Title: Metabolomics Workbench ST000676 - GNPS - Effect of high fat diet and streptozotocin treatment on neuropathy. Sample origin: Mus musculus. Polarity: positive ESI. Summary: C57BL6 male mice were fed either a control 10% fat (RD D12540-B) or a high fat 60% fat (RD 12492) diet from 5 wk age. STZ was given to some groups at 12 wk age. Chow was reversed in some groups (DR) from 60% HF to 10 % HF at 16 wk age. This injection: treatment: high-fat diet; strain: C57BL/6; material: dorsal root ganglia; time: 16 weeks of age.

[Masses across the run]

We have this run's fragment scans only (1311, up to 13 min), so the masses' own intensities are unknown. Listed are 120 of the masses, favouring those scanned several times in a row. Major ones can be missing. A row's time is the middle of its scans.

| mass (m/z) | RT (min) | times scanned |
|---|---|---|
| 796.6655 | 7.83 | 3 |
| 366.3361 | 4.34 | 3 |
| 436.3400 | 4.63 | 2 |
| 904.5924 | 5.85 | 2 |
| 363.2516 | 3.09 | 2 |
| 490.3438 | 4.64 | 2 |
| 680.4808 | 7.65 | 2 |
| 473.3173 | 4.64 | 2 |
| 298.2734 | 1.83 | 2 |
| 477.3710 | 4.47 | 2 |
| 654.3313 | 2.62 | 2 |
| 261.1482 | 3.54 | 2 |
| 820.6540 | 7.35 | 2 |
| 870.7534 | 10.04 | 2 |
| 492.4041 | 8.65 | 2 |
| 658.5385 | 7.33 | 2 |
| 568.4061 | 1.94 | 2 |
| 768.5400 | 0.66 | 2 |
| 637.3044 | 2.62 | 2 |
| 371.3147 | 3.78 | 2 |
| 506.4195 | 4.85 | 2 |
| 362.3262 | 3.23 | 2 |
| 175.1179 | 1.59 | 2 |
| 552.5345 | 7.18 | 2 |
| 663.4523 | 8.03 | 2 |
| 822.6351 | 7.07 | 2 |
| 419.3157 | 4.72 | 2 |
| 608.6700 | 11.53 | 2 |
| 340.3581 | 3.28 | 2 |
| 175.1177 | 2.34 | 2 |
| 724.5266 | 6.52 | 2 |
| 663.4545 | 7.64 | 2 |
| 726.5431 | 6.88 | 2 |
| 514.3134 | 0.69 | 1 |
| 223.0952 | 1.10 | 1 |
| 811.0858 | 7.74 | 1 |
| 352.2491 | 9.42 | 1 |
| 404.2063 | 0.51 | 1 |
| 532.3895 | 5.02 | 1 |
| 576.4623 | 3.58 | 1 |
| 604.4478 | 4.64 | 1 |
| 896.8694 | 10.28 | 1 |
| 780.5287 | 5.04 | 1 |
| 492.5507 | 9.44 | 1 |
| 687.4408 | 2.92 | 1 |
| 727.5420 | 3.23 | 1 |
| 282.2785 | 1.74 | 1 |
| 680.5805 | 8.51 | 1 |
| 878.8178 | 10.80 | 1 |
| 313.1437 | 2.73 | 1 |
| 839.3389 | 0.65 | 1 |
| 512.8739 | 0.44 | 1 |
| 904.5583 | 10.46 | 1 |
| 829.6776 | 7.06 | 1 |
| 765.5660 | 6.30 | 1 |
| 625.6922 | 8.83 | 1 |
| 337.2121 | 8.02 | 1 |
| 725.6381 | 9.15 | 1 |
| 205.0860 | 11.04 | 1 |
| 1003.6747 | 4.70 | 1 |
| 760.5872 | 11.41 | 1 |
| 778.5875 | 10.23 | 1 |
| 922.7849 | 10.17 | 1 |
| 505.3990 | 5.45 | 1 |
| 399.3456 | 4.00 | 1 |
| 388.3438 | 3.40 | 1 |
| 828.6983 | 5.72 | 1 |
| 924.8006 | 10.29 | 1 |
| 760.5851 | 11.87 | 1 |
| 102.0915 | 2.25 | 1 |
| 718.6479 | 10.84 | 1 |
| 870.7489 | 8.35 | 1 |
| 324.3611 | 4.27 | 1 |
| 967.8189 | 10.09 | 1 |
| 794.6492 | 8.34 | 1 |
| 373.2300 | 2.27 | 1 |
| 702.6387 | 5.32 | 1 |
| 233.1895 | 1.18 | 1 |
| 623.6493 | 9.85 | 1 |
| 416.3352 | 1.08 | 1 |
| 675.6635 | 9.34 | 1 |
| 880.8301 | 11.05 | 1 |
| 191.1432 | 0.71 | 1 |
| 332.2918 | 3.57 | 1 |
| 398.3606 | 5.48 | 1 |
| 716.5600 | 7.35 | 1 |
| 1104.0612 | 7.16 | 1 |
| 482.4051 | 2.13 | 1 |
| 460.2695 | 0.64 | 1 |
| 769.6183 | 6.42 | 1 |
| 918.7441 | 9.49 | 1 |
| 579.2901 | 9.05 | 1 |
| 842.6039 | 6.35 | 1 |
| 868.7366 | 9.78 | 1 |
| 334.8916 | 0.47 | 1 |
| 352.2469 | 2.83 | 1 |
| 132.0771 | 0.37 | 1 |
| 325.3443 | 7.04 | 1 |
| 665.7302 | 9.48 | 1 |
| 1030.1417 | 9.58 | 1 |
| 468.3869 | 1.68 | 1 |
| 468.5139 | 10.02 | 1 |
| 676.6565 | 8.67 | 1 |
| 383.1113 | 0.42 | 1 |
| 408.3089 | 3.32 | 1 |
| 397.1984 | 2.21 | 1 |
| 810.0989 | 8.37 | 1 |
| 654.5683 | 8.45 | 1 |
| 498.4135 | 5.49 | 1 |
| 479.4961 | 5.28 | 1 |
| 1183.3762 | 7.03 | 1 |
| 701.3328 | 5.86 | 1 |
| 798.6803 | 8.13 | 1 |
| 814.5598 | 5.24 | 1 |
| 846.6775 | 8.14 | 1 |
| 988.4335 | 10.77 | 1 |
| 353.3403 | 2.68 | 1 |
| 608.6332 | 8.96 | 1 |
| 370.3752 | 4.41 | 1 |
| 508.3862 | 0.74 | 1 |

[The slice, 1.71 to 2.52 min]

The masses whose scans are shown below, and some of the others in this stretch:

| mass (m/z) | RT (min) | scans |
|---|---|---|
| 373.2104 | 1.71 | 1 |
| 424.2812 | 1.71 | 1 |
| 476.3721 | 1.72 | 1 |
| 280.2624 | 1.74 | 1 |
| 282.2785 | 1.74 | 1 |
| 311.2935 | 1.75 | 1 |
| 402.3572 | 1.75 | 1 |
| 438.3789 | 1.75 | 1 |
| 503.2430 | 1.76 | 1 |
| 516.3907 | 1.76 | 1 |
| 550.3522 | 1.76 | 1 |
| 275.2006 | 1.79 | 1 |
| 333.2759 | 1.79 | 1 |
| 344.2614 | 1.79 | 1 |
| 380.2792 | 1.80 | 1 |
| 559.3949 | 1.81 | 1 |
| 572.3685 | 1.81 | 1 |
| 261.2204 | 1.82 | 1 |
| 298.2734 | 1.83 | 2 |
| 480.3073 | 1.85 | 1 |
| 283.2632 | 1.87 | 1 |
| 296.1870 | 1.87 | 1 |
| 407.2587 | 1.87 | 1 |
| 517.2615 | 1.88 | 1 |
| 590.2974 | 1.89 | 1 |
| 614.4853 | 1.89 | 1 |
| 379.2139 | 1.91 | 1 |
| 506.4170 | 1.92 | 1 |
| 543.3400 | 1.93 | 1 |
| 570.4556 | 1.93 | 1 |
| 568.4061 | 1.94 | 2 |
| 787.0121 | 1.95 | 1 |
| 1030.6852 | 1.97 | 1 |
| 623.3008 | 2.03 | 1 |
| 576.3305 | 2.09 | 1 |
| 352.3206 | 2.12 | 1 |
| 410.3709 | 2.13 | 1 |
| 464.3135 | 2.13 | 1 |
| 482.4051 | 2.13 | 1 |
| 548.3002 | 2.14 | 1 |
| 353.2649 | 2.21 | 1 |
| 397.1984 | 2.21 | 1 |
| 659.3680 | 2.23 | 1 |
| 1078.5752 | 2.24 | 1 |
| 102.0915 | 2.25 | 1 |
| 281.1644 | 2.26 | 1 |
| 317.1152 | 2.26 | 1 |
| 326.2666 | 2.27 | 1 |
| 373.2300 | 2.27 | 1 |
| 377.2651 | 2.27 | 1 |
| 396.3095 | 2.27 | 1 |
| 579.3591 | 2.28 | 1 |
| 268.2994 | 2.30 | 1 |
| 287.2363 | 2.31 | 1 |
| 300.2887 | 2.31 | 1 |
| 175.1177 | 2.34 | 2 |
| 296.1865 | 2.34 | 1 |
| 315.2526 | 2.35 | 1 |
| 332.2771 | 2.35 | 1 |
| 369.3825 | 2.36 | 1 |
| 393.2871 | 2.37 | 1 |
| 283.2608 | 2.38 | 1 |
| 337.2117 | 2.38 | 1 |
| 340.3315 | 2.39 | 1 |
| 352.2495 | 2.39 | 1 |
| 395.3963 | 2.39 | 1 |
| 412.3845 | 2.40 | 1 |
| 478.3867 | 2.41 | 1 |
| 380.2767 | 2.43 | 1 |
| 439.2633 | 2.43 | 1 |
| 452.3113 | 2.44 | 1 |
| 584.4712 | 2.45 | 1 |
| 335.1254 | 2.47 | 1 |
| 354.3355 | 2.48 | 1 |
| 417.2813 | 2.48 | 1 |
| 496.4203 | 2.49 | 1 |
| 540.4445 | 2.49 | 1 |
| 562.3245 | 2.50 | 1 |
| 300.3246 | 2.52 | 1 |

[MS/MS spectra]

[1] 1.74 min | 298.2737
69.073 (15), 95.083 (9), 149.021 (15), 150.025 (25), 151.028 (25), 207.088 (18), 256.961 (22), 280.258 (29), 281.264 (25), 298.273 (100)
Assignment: Composition C18H36NO2+; not identified further.

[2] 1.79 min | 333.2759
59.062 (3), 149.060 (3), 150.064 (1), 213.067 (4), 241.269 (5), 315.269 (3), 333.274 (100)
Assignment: Composition C20H38NaO2+; not identified further. This ion alone may not settle the call.

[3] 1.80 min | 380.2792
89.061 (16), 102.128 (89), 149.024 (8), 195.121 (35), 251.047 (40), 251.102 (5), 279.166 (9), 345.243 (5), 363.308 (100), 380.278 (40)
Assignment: By mass alone: 102.128 C6H16N+, 89.061 C4H9O2+. Possible markers: 89.061 (polyethylene glycol unit). Formula: undetermined. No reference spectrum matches.

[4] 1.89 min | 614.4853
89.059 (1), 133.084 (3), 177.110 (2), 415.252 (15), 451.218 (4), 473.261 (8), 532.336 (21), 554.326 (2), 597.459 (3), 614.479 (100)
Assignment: Ion formula probably C31H68NO10+. A better scan would help confirm this.

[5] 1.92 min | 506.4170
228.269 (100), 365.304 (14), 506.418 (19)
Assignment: Ion formula probably C31H56NO4+. A better scan would help confirm this.
Peak formulas, by exact mass: 228.269 C15H34N+; 365.304 C23H41O3+; 506.418 C31H56NO4+ precursor

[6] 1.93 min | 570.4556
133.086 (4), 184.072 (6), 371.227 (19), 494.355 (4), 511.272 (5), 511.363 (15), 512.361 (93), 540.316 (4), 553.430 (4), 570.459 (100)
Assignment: Likely formula C29H60O9 ([M+NH4]+, ion C29H64NO9+).

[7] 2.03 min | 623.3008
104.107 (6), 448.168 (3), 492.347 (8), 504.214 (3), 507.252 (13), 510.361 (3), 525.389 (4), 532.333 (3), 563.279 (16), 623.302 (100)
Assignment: Losses from the precursor: C2H4O2 to 563.279. By mass alone: 104.107 C5H14NO+. Possible markers: 104.107 (choline). Formula: undetermined. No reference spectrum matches.

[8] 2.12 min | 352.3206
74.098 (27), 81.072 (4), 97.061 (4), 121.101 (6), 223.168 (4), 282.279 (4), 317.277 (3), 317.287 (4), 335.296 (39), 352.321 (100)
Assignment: Ion formula probably C22H42NO2+. A better scan would help confirm this.
Peak formulas, by exact mass: 121.101 C9H13+; 223.168 C14H23O2+; 282.279 C18H36NO+; 335.296 C22H39O2+; 352.321 C22H42NO2+ precursor

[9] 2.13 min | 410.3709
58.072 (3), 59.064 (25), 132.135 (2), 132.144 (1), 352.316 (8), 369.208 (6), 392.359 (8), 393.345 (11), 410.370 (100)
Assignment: Losses from the precursor: NH3 to 393.345, H2O to 392.359. Formula: undetermined. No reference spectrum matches.

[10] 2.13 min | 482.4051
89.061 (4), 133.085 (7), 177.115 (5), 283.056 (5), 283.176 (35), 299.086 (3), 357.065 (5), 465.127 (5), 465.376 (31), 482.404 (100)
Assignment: Likely formula C25H52O7 ([M+NH4]+, ion C25H56NO7+). A better scan would help confirm this.
Ranked candidates for C25H52O7 [M+NH4]+: CCCCCCCCCCCCCOCCOCCOCCOCCOCCOCCO: 23%; CCCCCCCCCCCC(C)OCCOCCOCCOCCOCCOCCO (in silico): 4%; not listed: 73%
Peak formulas, by exact mass: 283.176 C12H27O7+; 465.376 C25H53O7+; 482.404 C25H56NO7+ precursor

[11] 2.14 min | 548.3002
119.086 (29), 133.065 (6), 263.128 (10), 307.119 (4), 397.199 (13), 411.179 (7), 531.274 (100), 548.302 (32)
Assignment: Likely formula C33H38O6 ([M+NH4]+, ion C33H42NO6+).
Peak formulas, by exact mass: 119.086 C9H11+; 133.065 C9H9O+; 263.128 C15H19O4+; 397.199 C24H29O5+; 411.179 C24H27O6+; 531.274 C33H39O6+; 548.302 C33H42NO6+ precursor

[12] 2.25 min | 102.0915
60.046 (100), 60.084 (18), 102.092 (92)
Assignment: Ion formula probably C5H12NO+.

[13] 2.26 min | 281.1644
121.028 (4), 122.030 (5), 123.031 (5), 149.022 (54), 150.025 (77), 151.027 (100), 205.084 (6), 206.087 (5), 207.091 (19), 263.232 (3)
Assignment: Ion formula probably C16H23O4+. What was isolated is the M+2 isotope of that ion.

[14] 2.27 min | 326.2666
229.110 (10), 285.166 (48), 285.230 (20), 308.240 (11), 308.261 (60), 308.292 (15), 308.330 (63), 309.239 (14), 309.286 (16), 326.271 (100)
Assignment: Ion formula probably C19H36NO3+. A better scan would help confirm this.

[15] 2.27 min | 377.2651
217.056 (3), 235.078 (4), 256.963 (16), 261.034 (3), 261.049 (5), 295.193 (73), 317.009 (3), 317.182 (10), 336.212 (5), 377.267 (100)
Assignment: Composition C21H38NaO4+; not identified further. This ion alone may not settle the call.

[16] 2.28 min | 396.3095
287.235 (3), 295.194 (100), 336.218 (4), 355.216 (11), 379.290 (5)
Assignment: Ion formula probably C23H42NO4+. A better scan would help confirm this. Some main peaks are unassigned, so the spectrum may be mixed.

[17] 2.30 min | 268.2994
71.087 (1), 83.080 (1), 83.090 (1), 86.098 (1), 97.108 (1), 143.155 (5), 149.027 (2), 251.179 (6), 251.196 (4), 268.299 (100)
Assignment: Ion formula probably C18H38N+. A better scan would help confirm this.

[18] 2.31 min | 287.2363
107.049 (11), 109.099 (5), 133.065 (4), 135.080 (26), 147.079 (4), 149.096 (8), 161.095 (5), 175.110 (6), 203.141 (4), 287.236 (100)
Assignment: Likely formula C20H30O ([M+H]+, ion C20H31O+).
Peak formulas, by exact mass: 107.049 C7H7O+; 133.065 C9H9O+; 135.080 C9H11O+; 147.079 C10H11O+; 149.096 C10H13O+; 161.095 C11H13O+; 175.110 C12H15O+; 203.141 C14H19O+; 287.236 C20H31O+ precursor

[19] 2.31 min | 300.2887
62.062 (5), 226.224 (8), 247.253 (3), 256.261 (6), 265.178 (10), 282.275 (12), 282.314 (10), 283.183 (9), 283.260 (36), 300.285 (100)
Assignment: Losses from the precursor: NH3 to 283.260. Formula: undetermined. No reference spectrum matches.

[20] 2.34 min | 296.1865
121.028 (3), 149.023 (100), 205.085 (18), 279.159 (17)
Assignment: Tentatively Dibutyl phthalate, CCCCOC(=O)c1ccccc1C(=O)OCCCC or a related isomer (C16H22O4, [M+NH4]+). Class: Benzene and substituted derivatives.
Peak formulas, by exact mass: 149.023 C8H5O3+; 279.159 C16H23O4+

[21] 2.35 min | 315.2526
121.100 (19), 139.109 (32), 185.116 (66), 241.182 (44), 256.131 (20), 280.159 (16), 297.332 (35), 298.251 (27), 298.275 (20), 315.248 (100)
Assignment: [M+H]+ of C18H34O4; best candidate, uncertain: Dibutyl sebacate, CCCCOC(=O)CCCCCCCCC(=O)OCCCC.

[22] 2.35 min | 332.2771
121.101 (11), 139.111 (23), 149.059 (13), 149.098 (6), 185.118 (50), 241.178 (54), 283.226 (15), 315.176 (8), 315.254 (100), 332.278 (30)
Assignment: Comes out with scan 21, and together they fit one molecule, C18H34O4, as [M+H]+ there and [M+NH4]+ here. So this ion is probably C18H38NO4+.
Peak formulas, by exact mass: 121.101 C9H13+; 139.111 C9H15O+; 283.226 C17H31O3+; 315.254 C18H35O4+; 332.278 C18H38NO4+ precursor

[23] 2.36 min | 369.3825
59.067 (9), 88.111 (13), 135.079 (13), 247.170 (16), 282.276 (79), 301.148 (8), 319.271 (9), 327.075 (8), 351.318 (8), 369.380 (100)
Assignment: Ion formula probably C23H49N2O+.

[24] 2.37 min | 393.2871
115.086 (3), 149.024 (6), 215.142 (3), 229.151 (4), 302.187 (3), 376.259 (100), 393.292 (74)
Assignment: Losses from the precursor: NH3 to 376.259. Candidate ion formulas, none certain: C21H37N4O3+ 0.57. The first would be C21H36N4O3 as [M+H]+. Under C21H37N4O3+: assigned ions: 376.259 C21H34N3O3+, 149.024 C8H5O3+. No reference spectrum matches.

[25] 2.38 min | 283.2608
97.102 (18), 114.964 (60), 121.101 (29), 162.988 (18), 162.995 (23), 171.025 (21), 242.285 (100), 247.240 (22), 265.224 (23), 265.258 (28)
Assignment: Ion formula probably C18H35O2+. A better scan would help confirm this.

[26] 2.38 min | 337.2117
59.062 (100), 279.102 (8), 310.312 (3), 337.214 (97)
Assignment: Composition C18H29N2O4+; not identified further. This ion alone may not settle the call.

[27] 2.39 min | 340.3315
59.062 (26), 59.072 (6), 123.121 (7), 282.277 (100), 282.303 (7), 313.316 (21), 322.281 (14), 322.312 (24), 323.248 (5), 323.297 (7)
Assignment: Candidate ion formulas, none certain: C20H42N3O+ 0.09. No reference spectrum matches.

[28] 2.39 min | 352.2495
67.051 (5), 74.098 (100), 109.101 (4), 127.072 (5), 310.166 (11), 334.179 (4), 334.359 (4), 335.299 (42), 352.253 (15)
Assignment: Composition C20H34NO4+; not identified further. A better scan would help confirm this.

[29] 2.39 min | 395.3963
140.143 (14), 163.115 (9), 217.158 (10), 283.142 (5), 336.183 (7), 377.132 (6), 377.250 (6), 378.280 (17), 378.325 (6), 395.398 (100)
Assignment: By mass alone: 140.143 C9H18N+. Formula: undetermined. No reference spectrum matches.

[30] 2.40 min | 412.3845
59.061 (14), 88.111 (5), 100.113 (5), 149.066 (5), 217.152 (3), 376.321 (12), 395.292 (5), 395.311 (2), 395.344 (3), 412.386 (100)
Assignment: By mass alone: 100.113 C6H14N+, 59.061 C2H7N2+. Formula: undetermined. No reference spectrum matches.

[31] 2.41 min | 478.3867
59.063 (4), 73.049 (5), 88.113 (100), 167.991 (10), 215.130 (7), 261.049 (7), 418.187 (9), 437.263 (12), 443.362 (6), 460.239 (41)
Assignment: Composition C29H52NO4+; not identified further. A better scan would help confirm this.
Peak formulas, by exact mass: 88.113 C5H14N+

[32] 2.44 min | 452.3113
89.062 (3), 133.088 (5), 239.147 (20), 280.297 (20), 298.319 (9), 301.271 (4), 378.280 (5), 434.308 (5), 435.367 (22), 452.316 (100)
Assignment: Ion formula probably C22H47NO6P+. A better scan would help confirm this.

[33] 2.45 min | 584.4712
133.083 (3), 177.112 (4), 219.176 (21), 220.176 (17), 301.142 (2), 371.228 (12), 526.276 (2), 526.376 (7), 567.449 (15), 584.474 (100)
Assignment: Ion formula probably C30H66NO9+. A better scan would help confirm this.

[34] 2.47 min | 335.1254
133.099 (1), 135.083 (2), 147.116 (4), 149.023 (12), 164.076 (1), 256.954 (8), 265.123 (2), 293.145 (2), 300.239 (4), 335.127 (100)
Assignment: Ion formula probably C19H20NaO4+.
Peak formulas, by exact mass: 147.116 C11H15+; 149.023 C8H5O3+; 265.123 C18H17O2+; 335.127 C19H20NaO4+ precursor

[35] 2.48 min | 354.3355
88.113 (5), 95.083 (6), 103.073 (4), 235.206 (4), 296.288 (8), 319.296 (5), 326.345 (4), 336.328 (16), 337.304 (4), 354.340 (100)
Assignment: Losses from the precursor: H2O + NH3 to 319.296. By mass alone: 88.113 C5H14N+. Formula: undetermined. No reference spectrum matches.

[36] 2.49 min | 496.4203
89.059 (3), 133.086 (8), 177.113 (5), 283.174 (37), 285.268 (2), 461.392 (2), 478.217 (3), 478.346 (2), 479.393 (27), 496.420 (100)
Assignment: Tentatively 3,6,9,12,15,18-Hexaoxadotriacontan-1-ol, CCCCCCCCCCCCCCOCCOCCOCCOCCOCCOCCO or a related isomer (C26H54O7, [M+NH4]+). Class: Organooxygen compounds.
Peak formulas, by exact mass: 283.174 C12H27O7+; 479.393 C26H55O7+; 496.420 C26H58NO7+ precursor

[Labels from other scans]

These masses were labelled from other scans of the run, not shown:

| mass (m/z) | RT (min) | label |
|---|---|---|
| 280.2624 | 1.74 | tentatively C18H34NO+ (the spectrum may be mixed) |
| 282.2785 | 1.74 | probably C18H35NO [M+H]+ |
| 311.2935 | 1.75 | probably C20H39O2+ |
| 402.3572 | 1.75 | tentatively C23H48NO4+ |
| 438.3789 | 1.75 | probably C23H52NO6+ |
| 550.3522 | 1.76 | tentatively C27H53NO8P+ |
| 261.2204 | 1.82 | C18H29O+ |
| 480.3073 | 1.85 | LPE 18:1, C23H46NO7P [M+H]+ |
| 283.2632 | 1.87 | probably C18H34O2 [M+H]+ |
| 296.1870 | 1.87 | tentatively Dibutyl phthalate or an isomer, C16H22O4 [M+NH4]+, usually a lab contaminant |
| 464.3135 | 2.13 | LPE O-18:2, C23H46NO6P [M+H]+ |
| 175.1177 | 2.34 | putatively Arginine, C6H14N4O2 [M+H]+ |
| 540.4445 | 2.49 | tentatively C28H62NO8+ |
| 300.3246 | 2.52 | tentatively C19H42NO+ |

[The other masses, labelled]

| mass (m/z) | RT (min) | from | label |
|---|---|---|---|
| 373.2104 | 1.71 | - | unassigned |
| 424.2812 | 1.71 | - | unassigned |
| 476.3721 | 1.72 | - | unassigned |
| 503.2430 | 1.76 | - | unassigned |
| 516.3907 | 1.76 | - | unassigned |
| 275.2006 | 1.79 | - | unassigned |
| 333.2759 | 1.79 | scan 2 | probably C20H38NaO2+ |
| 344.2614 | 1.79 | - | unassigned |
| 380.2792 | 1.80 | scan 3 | unassigned |
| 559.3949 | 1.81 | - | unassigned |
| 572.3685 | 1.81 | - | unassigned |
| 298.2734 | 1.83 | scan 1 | probably C18H36NO2+ |
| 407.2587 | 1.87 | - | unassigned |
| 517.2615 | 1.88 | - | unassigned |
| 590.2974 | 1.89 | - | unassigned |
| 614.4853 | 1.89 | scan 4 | tentatively C31H68NO10+ |
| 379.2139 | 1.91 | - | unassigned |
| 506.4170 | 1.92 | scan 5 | tentatively C31H56NO4+ |
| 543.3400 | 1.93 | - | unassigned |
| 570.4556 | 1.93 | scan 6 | probably C29H60O9 [M+NH4]+ |
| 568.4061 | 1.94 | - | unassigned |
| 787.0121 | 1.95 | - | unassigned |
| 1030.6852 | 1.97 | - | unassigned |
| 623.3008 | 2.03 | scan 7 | unassigned |
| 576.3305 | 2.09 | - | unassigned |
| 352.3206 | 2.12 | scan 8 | tentatively C22H42NO2+ |
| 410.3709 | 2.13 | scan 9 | unassigned |
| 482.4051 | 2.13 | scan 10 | probably C25H52O7 [M+NH4]+ |
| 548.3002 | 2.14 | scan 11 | probably C33H38O6 [M+NH4]+ |
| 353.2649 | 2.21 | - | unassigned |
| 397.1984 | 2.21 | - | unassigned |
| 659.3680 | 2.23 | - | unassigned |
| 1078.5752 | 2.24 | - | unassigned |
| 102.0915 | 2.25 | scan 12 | tentatively C5H12NO+ |
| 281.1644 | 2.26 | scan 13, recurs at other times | perhaps an isotope peak of C16H23O4+ (perhaps background, or a peak's tail) |
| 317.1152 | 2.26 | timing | probably [M+K]+ of the molecule that gives 296.1865 (tentatively Dibutyl phthalate or an isomer), usually a lab contaminant |
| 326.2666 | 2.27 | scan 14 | tentatively C19H36NO3+ |
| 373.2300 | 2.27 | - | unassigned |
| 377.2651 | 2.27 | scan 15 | probably C21H38NaO4+ |
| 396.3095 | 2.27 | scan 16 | tentatively C23H42NO4+ (the spectrum may be mixed) |
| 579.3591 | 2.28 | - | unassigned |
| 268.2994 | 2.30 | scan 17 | tentatively C18H38N+ |
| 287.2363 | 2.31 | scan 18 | probably C20H30O [M+H]+ |
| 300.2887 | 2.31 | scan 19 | unassigned |
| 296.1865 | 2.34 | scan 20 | tentatively Dibutyl phthalate or an isomer, C16H22O4 [M+NH4]+, usually a lab contaminant |
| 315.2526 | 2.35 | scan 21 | tentatively Dibutyl sebacate, C18H34O4 [M+H]+, usually a lab contaminant |
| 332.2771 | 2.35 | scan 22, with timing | probably [M+NH4]+ of the molecule that gives 315.2526 (tentatively Dibutyl sebacate), usually a lab contaminant |
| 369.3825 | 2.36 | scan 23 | tentatively C23H49N2O+ |
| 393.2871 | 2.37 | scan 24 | unassigned |
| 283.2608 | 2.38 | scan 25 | tentatively C18H35O2+ |
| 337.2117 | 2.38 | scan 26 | probably C18H29N2O4+ |
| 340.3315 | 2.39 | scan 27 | unassigned |
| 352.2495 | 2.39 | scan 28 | probably C20H34NO4+ |
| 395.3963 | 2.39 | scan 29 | unassigned |
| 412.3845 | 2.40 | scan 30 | unassigned |
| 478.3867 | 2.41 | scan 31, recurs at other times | probably C29H52NO4+ (perhaps background, or a peak's tail) |
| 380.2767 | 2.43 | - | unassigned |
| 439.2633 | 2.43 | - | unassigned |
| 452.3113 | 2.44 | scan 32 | tentatively C22H47NO6P+ |
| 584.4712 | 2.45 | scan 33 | tentatively C30H66NO9+ |
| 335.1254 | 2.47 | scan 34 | tentatively C19H20NaO4+ |
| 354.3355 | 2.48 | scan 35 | unassigned |
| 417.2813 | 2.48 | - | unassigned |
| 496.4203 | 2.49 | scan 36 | tentatively 3,6,9,12,15,18-Hexaoxadotriacontan-1-ol or an isomer, C26H54O7 [M+NH4]+, usually a lab contaminant |
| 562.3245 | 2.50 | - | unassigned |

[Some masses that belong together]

- At 2.34 min, 2 masses probably come from one molecule, tentatively Dibutyl phthalate or an isomer (C16H22O4), usually a lab contaminant: 296.1865 [M+NH4]+ and 317.1152 [M+K]+.
- At 2.35 min, 2 masses probably come from one molecule, tentatively Dibutyl sebacate (C18H34O4), usually a lab contaminant: 315.2526 [M+H]+ and 332.2771 [M+NH4]+.